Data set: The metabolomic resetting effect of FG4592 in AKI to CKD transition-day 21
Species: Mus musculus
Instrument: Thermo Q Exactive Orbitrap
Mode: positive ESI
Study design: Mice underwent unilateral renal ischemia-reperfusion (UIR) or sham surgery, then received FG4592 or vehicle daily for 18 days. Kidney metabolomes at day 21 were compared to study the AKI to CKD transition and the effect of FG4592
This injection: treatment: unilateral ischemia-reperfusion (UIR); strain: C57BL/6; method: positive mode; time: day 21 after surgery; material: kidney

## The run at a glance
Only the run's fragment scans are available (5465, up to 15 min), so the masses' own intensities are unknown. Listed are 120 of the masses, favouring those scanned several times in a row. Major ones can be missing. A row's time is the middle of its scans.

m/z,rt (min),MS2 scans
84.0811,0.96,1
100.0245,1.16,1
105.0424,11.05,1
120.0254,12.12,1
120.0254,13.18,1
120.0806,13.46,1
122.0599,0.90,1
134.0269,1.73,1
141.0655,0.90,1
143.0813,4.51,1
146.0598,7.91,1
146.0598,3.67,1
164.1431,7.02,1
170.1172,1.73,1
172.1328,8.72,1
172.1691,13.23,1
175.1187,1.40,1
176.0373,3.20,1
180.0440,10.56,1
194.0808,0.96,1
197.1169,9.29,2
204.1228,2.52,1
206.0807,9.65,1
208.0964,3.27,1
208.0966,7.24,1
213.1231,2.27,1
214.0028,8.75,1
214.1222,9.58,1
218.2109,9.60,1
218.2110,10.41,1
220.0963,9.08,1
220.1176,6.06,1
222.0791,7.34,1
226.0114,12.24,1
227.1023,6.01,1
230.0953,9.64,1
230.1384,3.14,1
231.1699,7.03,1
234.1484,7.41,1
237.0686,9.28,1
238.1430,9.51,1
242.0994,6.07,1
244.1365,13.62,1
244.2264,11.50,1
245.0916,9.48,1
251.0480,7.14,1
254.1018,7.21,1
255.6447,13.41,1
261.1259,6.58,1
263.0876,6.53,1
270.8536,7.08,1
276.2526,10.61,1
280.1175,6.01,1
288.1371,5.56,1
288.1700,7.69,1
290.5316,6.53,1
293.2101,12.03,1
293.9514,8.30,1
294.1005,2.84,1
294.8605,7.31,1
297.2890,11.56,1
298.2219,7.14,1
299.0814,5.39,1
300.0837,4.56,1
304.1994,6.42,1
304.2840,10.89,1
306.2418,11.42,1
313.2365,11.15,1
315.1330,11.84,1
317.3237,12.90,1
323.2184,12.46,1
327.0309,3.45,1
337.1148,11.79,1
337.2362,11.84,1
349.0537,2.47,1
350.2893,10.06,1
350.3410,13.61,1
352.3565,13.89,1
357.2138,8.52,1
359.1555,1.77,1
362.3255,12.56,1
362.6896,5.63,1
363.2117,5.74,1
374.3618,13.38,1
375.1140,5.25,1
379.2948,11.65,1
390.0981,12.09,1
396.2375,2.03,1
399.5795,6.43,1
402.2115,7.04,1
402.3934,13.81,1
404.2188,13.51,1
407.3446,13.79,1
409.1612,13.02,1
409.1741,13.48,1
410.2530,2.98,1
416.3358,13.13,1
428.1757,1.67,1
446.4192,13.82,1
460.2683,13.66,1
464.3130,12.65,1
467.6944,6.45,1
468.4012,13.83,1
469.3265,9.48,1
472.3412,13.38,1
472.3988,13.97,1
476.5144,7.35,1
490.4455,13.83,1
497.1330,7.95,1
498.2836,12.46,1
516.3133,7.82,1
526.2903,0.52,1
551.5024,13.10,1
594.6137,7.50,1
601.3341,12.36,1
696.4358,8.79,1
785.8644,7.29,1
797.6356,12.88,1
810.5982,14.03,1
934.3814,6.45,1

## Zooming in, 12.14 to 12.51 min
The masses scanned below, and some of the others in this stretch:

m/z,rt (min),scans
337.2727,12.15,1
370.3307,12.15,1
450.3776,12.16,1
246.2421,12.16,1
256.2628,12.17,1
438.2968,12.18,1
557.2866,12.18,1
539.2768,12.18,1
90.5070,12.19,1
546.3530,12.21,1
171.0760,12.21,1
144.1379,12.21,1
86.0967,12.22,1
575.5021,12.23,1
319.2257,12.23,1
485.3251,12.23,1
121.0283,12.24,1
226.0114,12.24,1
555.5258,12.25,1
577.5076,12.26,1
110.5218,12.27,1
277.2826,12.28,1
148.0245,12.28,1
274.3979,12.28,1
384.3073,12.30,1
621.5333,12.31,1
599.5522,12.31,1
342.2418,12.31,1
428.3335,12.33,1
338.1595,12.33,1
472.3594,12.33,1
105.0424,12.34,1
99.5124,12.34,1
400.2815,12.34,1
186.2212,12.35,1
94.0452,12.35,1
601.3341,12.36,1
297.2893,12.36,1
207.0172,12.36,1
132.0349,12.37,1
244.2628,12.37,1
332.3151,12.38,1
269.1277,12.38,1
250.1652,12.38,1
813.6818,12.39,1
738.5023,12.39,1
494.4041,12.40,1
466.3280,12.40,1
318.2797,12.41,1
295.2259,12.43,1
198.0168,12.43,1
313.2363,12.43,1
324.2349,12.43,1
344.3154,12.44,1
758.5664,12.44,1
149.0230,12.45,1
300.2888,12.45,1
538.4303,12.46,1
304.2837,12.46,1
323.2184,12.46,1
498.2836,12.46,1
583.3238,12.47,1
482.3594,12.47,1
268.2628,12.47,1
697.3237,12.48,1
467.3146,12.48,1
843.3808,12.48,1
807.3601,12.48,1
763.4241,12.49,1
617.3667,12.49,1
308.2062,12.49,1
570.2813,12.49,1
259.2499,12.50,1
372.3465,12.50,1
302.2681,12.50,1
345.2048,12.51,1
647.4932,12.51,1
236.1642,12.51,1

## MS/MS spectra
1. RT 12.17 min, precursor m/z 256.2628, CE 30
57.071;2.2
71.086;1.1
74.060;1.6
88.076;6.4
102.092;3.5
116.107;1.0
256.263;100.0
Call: [M+H]+, C16H33NO, CCCCCCCCCCCCCCCC(N)=O, Palmitamide [level 2] In shorthand, FA 16:0 amide. Chain, branch and double-bond positions are not determined. Class: Lipids and lipid-like molecules / Fatty Acyls.
Peaks:
  256.263 C16H34NO+ (precursor)
  116.107 C6H14NO+
  102.092 C5H12NO+
  88.076 C4H10NO+
  74.060 C3H8NO+
  71.086 C5H11+
  57.071 C4H9+

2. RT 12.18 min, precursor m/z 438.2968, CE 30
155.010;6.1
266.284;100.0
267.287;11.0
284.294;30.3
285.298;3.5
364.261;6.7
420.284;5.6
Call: C21H44NO6P, seen as [M+H]+: LPE O-16:1. Double-bond position and branching are not determined. Class: ether lysophosphatidylethanolamine.
Peaks:
  364.261 C18H39NO4P+ (loss of C3H6O2)
  284.294 C18H38NO+
  266.284 C18H36N+
  155.010 C3H8O5P+

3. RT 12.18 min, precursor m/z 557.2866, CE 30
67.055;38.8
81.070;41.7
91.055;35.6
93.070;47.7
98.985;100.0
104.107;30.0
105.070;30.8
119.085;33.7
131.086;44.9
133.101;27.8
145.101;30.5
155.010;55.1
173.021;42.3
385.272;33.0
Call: Tentatively the lipid LPG 22:6 (C28H45O9P, [M+H]+). Estimated probability 0.62.
Peaks:
  173.021 C3H10O6P+
  155.010 C3H8O5P+
  145.101 C11H13+
  133.101 C10H13+
  131.086 C10H11+
  119.085 C9H11+
  105.070 C8H9+
  98.985 H4O4P+
  93.070 C7H9+
  91.055 C7H7+
  81.070 C6H9+
  67.055 C5H7+

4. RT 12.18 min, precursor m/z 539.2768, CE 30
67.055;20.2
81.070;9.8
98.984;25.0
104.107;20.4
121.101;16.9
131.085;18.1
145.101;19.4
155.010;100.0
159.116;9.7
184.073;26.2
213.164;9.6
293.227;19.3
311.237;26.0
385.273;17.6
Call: Comes out with scan 3, and together they fit one molecule, C28H45O9P, as [M+H]+ there and [M+H-H2O]+ here. So this ion is probably C28H44O8P+.
Peaks:
  385.273 C25H37O3+
  311.237 C22H31O+
  293.227 C22H29+
  213.164 C16H21+
  159.116 C12H15+
  155.010 C3H8O5P+
  145.101 C11H13+
  131.085 C10H11+
  121.101 C9H13+
  98.984 H4O4P+
  81.070 C6H9+
  67.055 C5H7+

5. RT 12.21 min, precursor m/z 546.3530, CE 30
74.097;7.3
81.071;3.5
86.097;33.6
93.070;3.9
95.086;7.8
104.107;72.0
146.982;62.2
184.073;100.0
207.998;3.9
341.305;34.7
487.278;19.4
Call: The ion is C26H54NNaO7P+. Estimated probability 1.00. Class: Glycerophospholipids.
Peaks:
  341.305 C21H41O3+
  146.982 C2H5NaO4P+
  104.107 C5H14NO+
  95.086 C7H11+
  86.097 C5H12N+
  74.097 C4H12N+

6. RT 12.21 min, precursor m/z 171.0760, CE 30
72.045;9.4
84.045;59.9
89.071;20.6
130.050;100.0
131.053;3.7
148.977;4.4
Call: The ion is C7H11N2O3+. Estimated probability 1.00. Class: Carboxylic acids and derivatives.
Peaks:
  130.050 C5H8NO3+ (loss of C2H3N)
  89.071 C3H9N2O+ (loss of C4H2O2)
  84.045 C4H6NO+ (loss of C3H5NO2)
  72.045 C3H6NO+ (loss of C4H5NO2)

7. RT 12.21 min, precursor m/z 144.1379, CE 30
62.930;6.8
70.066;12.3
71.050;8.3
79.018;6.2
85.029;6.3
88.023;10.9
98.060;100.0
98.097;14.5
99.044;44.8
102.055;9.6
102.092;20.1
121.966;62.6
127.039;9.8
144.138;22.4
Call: Ion C8H18NO+, likely [M+H]+ of C8H17NO; structure open. Some main peaks are unassigned, so the spectrum may be mixed. The spectrum may be mixed.

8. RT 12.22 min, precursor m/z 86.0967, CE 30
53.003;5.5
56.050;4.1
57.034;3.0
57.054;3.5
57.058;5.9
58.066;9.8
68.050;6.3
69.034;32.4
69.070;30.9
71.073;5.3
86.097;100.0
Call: Ion C5H12N+, likely [M+H]+ of C5H11N; structure open.

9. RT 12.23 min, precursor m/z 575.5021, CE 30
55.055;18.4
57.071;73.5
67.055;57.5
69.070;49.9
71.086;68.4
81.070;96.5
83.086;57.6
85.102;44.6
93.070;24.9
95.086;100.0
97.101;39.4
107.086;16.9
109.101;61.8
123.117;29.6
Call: Ion C37H67O4+, likely [M+H-H2O]+ of C37H68O5; structure open. Estimated probability 0.95. Class: Glycerolipids.
Peaks:
  123.117 C9H15+
  109.101 C8H13+
  107.086 C8H11+
  97.101 C7H13+
  95.086 C7H11+
  93.070 C7H9+
  85.102 C6H13+
  83.086 C6H11+
  81.070 C6H9+
  71.086 C5H11+
  69.070 C5H9+
  67.055 C5H7+
  57.071 C4H9+
  55.055 C4H7+

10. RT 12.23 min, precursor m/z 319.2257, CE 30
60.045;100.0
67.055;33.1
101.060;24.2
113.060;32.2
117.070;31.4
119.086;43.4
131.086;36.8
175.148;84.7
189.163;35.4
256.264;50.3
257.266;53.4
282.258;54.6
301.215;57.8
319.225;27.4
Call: The ion is C20H31O3+. Estimated probability 0.91.
Peaks:
  319.225 C20H31O3+ (precursor)
  189.163 C14H21+
  175.148 C13H19+
  131.086 C10H11+
  119.086 C9H11+
  117.070 C9H9+
  113.060 C6H9O2+
  101.060 C5H9O2+
  67.055 C5H7+

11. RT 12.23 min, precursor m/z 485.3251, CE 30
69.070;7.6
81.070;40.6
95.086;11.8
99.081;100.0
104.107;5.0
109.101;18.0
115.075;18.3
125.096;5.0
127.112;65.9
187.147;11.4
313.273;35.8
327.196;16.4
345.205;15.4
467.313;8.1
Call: The ion is C30H45O5+. Estimated probability 1.00.
Peaks:
  327.196 C21H27O3+
  313.273 C19H37O3+
  127.112 C8H15O+
  125.096 C8H13O+
  115.075 C6H11O2+
  109.101 C8H13+
  99.081 C6H11O+
  95.086 C7H11+
  81.070 C6H9+
  69.070 C5H9+

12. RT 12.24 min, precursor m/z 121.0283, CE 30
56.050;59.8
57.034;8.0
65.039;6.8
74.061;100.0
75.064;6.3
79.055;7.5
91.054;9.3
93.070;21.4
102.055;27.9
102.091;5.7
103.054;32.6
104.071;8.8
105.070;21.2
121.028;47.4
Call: Tentative composition C7H5O2+. The call may need more than this one scan. Some main peaks are unassigned, so the spectrum may be mixed.

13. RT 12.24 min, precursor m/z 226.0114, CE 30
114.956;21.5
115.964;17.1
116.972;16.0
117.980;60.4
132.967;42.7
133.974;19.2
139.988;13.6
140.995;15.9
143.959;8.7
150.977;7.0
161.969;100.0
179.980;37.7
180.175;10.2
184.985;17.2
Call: Likely inorganic or metal-containing ion. Estimated probability 0.80.

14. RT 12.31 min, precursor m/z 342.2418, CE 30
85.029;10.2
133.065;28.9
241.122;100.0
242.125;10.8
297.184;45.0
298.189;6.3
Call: Level 4: C22H32NO2+.
Peaks:
  297.184 C20H25O2+ (loss of C2H7N)
  241.122 C16H17O2+
  133.065 C9H9O+
  85.029 C4H5O2+

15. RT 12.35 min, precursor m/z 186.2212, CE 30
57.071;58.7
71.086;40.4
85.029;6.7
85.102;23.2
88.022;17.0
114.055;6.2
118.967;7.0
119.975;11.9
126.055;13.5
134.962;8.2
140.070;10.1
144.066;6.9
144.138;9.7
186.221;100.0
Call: The ion is C12H28N+. Estimated probability 1.00. Class: Organonitrogen compounds.
Peaks:
  186.221 C12H28N+ (precursor)
  85.102 C6H13+
  71.086 C5H11+
  57.071 C4H9+

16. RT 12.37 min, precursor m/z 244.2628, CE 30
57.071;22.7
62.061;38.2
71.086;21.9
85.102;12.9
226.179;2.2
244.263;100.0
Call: Ion C15H34NO+, likely [M+H]+ of C15H33NO; structure open. Estimated probability 0.99.
Peaks:
  244.263 C15H34NO+ (precursor)
  85.102 C6H13+
  71.086 C5H11+
  62.061 C2H8NO+
  57.071 C4H9+
Structure candidates for C15H33NO [M+H]+, most likely first:
  2-(tridecan-2-ylamino)ethanol, CCCCCCCCCCCC(C)NCCO, p=0.16
  none of these, p=0.84

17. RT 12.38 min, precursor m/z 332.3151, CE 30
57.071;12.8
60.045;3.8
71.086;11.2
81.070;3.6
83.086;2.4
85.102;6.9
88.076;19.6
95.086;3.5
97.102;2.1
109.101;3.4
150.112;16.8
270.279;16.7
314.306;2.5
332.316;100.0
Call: The ion is C19H42NO3+. Estimated probability 1.00.
Peaks:
  332.316 C19H42NO3+ (precursor)
  314.306 C19H40NO2+ (loss of H2O)
  270.279 C17H36NO+ (loss of C2H6O2)
  150.112 C6H16NO3+
  109.101 C8H13+
  97.102 C7H13+
  95.086 C7H11+
  88.076 C4H10NO+
  85.102 C6H13+
  83.086 C6H11+
  81.070 C6H9+
  71.086 C5H11+
  60.045 C2H6NO+
  57.071 C4H9+

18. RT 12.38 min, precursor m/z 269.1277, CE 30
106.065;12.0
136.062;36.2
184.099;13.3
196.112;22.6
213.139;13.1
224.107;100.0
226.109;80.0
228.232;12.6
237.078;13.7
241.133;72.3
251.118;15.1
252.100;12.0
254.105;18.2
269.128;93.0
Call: Ion C16H17N2O2+, likely [M+H]+ of C16H16N2O2; structure open. Estimated probability 0.84.
Peaks:
  269.128 C16H17N2O2+ (precursor)
  254.105 C15H14N2O2+•
  251.118 C16H15N2O+ (loss of H2O)
  241.133 C15H17N2O+ (loss of CO)
  237.078 C15H11NO2+•
  226.109 C14H14N2O+•
  224.107 C15H14NO+ (loss of CH3NO)
  213.139 C14H17N2+ (loss of C2O2)
  196.112 C14H14N+ (loss of C2H3NO2)
  184.099 C12H12N2+•
  106.065 C7H8N+

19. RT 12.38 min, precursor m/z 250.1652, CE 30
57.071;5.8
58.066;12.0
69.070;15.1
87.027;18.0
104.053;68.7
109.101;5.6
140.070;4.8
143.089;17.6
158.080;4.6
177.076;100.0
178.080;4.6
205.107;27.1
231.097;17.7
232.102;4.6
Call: Mass differences fit C2H7N to 205.107. Low-mass fragments fit 69.070 C5H9+.

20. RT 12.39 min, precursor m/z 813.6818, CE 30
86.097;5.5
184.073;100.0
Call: Level 3: SM 42:2;O2 | C47H93N2O6P | [M+H]+.
Peaks:
  184.073 C5H15NO4P+
  86.097 C5H12N+

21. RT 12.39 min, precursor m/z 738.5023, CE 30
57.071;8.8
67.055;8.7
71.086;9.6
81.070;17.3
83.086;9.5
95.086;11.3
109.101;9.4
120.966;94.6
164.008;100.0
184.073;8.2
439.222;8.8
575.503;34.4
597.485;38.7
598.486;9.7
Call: The ion is C39H74NNaO8P+. Estimated probability 0.97. Class: Glycerophospholipids.
Peaks:
  597.485 C37H66NaO4+
  439.222 C21H37NaO6P+
  164.008 C2H8NNaO4P+
  109.101 C8H13+
  95.086 C7H11+
  83.086 C6H11+
  81.070 C6H9+
  71.086 C5H11+
  67.055 C5H7+
  57.071 C4H9+

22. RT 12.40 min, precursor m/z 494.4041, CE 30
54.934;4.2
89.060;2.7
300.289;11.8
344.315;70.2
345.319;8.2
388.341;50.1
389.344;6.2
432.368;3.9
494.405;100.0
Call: Ion C26H56NO7+, likely [M+H]+ of C26H55NO7; structure open. Estimated probability 0.95.
Peaks:
  494.405 C26H56NO7+ (precursor)
  432.368 C24H50NO5+ (loss of C2H6O2)
  388.341 C22H46NO4+
  344.315 C20H42NO3+
  300.289 C18H38NO2+
Structure candidates for C26H55NO7 [M+H]+, most likely first:
  CCCCCCCCCCCCN(CCOCCOCCO)CCOCCOCCOCCO (in silico), p=0.22
  none of these, p=0.78

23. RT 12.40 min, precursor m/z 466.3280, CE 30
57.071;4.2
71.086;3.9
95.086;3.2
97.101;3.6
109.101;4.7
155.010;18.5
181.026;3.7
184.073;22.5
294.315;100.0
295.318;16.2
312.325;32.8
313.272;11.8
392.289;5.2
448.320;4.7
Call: Ion C23H49NO6P+, likely [M+H]+ of C23H48NO6P; structure open. Estimated probability 0.94. Class: Glycerophospholipids.
Peaks:
  448.320 C23H47NO5P+ (loss of H2O)
  294.315 C20H40N+
  184.073 C5H15NO4P+
  155.010 C3H8O5P+
  109.101 C8H13+
  57.071 C4H9+
Structure candidates for C23H48NO6P [M+H]+, most likely first:
  CCCCCCCCC=CCCCCCCCCNCCOP(=O)(O)OCC(O)CO (in silico), p=0.09
  none of these, p=0.91

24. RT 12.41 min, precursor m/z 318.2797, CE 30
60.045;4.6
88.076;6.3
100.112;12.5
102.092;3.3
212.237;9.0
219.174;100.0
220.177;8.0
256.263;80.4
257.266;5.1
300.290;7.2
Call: Tentative formulas, best first: C21H36NO+, score 0.59. Top candidate: [M+H]+ of C21H35NO. Under C21H36NO+: assigned ions: 219.174 C15H23O+, 212.237 C14H30N+, 100.112 C6H14N+, 88.076 C4H10NO+, 60.045 C2H6NO+. The spectrum may be mixed.

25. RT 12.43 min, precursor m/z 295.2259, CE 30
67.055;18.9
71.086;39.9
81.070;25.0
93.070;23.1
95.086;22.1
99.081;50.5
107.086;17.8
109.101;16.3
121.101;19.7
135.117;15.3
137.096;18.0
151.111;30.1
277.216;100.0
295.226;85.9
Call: The ion is C18H31O3+. Estimated probability 1.00. Class: Fatty Acyls.
Peaks:
  295.226 C18H31O3+ (precursor)
  277.216 C18H29O2+ (loss of H2O)
  151.111 C10H15O+
  137.096 C9H13O+
  135.117 C10H15+
  121.101 C9H13+
  109.101 C8H13+
  107.086 C8H11+
  99.081 C6H11O+
  95.086 C7H11+
  93.070 C7H9+
  81.070 C6H9+
  71.086 C5H11+
  67.055 C5H7+

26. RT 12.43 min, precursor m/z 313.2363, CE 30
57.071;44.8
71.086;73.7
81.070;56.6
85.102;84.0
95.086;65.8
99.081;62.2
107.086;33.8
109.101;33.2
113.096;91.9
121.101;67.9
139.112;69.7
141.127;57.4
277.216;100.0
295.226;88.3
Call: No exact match. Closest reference: FA 18:1;O2 ([M+H-H2O]+ 297.2424), shifted by +15.9949 (+O). (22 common, 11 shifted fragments) That gives C18H33O4+. Most simply an extra oxygen (hydroxylated or oxidized form), position undetermined. The formula is firmer than the structure.
Peaks:
  295.226 C18H31O3+ (loss of H2O)
  277.216 C18H29O2+ (loss of 2 H2O)
  139.112 C9H15O+
  121.101 C9H13+
  113.096 C7H13O+
  109.101 C8H13+
  107.086 C8H11+
  99.081 C6H11O+
  95.086 C7H11+
  85.102 C6H13+
  81.070 C6H9+
  71.086 C5H11+
  57.071 C4H9+

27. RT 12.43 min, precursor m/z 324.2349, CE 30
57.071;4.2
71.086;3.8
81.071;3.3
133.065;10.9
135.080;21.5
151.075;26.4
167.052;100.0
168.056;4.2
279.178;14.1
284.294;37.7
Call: Mass differences fit C2H7N to 279.178. Low-mass fragments fit 135.080 C9H11O+.

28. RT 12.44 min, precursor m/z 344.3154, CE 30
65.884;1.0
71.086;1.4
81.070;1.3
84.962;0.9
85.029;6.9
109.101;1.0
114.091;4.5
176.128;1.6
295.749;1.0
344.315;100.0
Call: Tentative composition C20H42NO3+. Estimated probability 0.89.
Peaks:
  344.315 C20H42NO3+ (precursor)
  176.128 C8H18NO3+
  114.091 C6H12NO+
  109.101 C8H13+
  85.029 C4H5O2+
  81.070 C6H9+
  71.086 C5H11+

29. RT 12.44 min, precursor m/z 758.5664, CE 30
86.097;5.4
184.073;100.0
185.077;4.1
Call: Lipid: PC 34:2 (C42H80NO8P, [M+H]+).
Peaks:
  184.073 C5H15NO4P+
  86.097 C5H12N+

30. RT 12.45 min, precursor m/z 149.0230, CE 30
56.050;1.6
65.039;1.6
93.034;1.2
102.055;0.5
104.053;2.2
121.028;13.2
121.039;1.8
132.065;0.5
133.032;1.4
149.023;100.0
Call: The ion is C8H5O3+. Estimated probability 1.00.
Peaks:
  149.023 C8H5O3+ (precursor)
  121.028 C7H5O2+ (loss of CO)
  93.034 C6H5O+ (loss of C2O2)
  65.039 C5H5+ (loss of C3O3)

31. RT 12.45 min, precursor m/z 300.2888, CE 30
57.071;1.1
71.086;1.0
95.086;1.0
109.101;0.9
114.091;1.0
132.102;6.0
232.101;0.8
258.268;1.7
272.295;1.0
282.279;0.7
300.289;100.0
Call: The ion is C18H38NO2+. Estimated probability 1.00.
Peaks:
  300.289 C18H38NO2+ (precursor)
  282.279 C18H36NO+ (loss of H2O)
  272.295 C17H38NO+ (loss of CO)
  132.102 C6H14NO2+
  114.091 C6H12NO+
  109.101 C8H13+
  95.086 C7H11+
  71.086 C5H11+
  57.071 C4H9+

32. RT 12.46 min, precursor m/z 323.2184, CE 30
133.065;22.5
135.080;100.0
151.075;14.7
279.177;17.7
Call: Tentative formulas, best first: C17H32NaO4+, score 0.39.

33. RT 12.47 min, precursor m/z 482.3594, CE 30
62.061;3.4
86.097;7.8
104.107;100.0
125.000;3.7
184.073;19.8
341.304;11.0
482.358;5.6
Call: [M+H]+ of LPC O-16:0, C24H52NO6P; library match, given at the level the spectrum supports. Belongs to ether lysophosphatidylcholine.
Peaks:
  482.358 C24H53NO6P+ (precursor)
  184.073 C5H15NO4P+
  125.000 C2H6O4P+
  104.107 C5H14NO+
  86.097 C5H12N+

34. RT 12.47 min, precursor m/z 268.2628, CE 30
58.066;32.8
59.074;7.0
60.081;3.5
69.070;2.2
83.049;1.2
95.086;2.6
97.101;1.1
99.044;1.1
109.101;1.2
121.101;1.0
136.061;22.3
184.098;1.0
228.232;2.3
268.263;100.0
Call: The ion is C17H34NO+. Estimated probability 0.98.
Peaks:
  268.263 C17H34NO+ (precursor)
  228.232 C14H30NO+ (loss of C3H4)
  95.086 C7H11+
  69.070 C5H9+
  60.081 C3H10N+
  58.066 C3H8N+

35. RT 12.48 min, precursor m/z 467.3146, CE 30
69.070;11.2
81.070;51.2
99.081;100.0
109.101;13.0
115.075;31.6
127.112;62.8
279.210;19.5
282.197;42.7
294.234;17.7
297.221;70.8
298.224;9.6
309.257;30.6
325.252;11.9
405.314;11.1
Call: Tentative composition C30H43O4+. Estimated probability 0.59.
Peaks:
  405.314 C29H41O+ (loss of CH2O3)
  309.257 C23H33+
  297.221 C21H29O+
  294.234 C22H30+•
  282.197 C20H26O+•
  127.112 C8H15O+
  115.075 C6H11O2+
  109.101 C8H13+
  99.081 C6H11O+
  81.070 C6H9+
  69.070 C5H9+

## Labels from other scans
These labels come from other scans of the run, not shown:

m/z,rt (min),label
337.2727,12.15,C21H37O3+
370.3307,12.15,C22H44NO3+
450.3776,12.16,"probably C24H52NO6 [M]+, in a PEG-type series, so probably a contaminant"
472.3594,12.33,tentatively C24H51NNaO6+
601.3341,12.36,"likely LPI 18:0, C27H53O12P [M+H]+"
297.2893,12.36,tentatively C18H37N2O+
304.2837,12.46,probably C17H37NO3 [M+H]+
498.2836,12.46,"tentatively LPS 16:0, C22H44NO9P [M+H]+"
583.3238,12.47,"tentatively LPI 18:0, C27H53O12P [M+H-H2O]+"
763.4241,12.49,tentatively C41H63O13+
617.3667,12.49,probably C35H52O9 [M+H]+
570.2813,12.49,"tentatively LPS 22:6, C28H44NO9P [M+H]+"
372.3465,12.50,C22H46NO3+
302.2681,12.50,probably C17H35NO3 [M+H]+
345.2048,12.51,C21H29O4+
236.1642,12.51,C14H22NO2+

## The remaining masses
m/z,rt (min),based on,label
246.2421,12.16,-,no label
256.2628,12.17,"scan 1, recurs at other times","putatively Palmitamide or an isomer, C16H33NO [M+H]+, usually a lab contaminant (perhaps background, or a peak's tail)"
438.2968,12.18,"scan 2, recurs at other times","putatively LPE O-16:1, C21H44NO6P [M+H]+ (perhaps background, or a peak's tail)"
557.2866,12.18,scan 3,"tentatively LPG 22:6, C28H45O9P [M+H]+"
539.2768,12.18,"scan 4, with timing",probably [M+H-H2O]+ of the molecule that gives 557.2866 (tentatively LPG 22:6)
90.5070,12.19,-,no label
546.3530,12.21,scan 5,C26H54NNaO7P+
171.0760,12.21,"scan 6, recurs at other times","C7H11N2O3+ (perhaps background, or a peak's tail)"
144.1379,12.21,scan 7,probably C8H17NO [M+H]+ (the spectrum may be mixed)
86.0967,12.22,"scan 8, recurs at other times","probably C5H11N [M+H]+ (perhaps background, or a peak's tail)"
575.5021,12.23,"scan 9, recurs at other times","probably C37H68O5 [M+H-H2O]+ (perhaps background, or a peak's tail)"
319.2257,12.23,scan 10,C20H31O3+
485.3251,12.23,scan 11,C30H45O5+
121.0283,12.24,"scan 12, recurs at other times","tentatively C7H5O2+ (the spectrum may be mixed) (perhaps background, or a peak's tail)"
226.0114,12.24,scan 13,probably an inorganic or metal-containing ion
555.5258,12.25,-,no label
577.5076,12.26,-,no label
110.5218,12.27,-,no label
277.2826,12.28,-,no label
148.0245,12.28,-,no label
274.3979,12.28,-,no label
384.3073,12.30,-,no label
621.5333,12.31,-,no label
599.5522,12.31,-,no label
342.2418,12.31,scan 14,C22H32NO2+
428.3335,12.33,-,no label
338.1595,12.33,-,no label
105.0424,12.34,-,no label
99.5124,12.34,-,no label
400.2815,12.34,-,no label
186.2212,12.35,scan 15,C12H28N+
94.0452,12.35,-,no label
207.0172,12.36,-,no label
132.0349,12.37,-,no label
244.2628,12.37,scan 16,probably C15H33NO [M+H]+
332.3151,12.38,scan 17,C19H42NO3+
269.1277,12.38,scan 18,probably C16H16N2O2 [M+H]+
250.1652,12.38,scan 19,no label
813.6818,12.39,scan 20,"SM 42:2;O2, C47H93N2O6P [M+H]+"
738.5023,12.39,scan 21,C39H74NNaO8P+
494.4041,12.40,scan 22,"probably C26H55NO7 [M+H]+, in a PEG-type series, so probably a contaminant"
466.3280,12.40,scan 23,probably C23H48NO6P [M+H]+
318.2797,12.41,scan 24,no label
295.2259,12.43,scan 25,C18H31O3+
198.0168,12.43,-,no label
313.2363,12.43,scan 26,C18H33O4+
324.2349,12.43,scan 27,no label
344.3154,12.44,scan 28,tentatively C20H42NO3+
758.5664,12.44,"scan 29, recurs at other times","PC 34:2, C42H80NO8P [M+H]+ (perhaps background, or a peak's tail)"
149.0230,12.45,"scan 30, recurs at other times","C8H5O3+ (perhaps background, or a peak's tail)"
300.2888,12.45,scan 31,C18H38NO2+
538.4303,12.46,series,"probably a PEG-type polymer or detergent, in a series with steps of C2H4O"
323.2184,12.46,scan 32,no label
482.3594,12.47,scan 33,"putatively LPC O-16:0, C24H52NO6P [M+H]+"
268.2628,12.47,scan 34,C17H34NO+
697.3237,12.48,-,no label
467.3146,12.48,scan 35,tentatively C30H43O4+
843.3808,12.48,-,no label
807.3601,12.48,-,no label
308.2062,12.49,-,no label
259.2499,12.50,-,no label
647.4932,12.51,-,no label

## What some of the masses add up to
- At 12.18 min, 2 masses probably come from one molecule, tentatively LPG 22:6 (C28H45O9P): 557.2866 [M+H]+ and 539.2768 [M+H-H2O]+.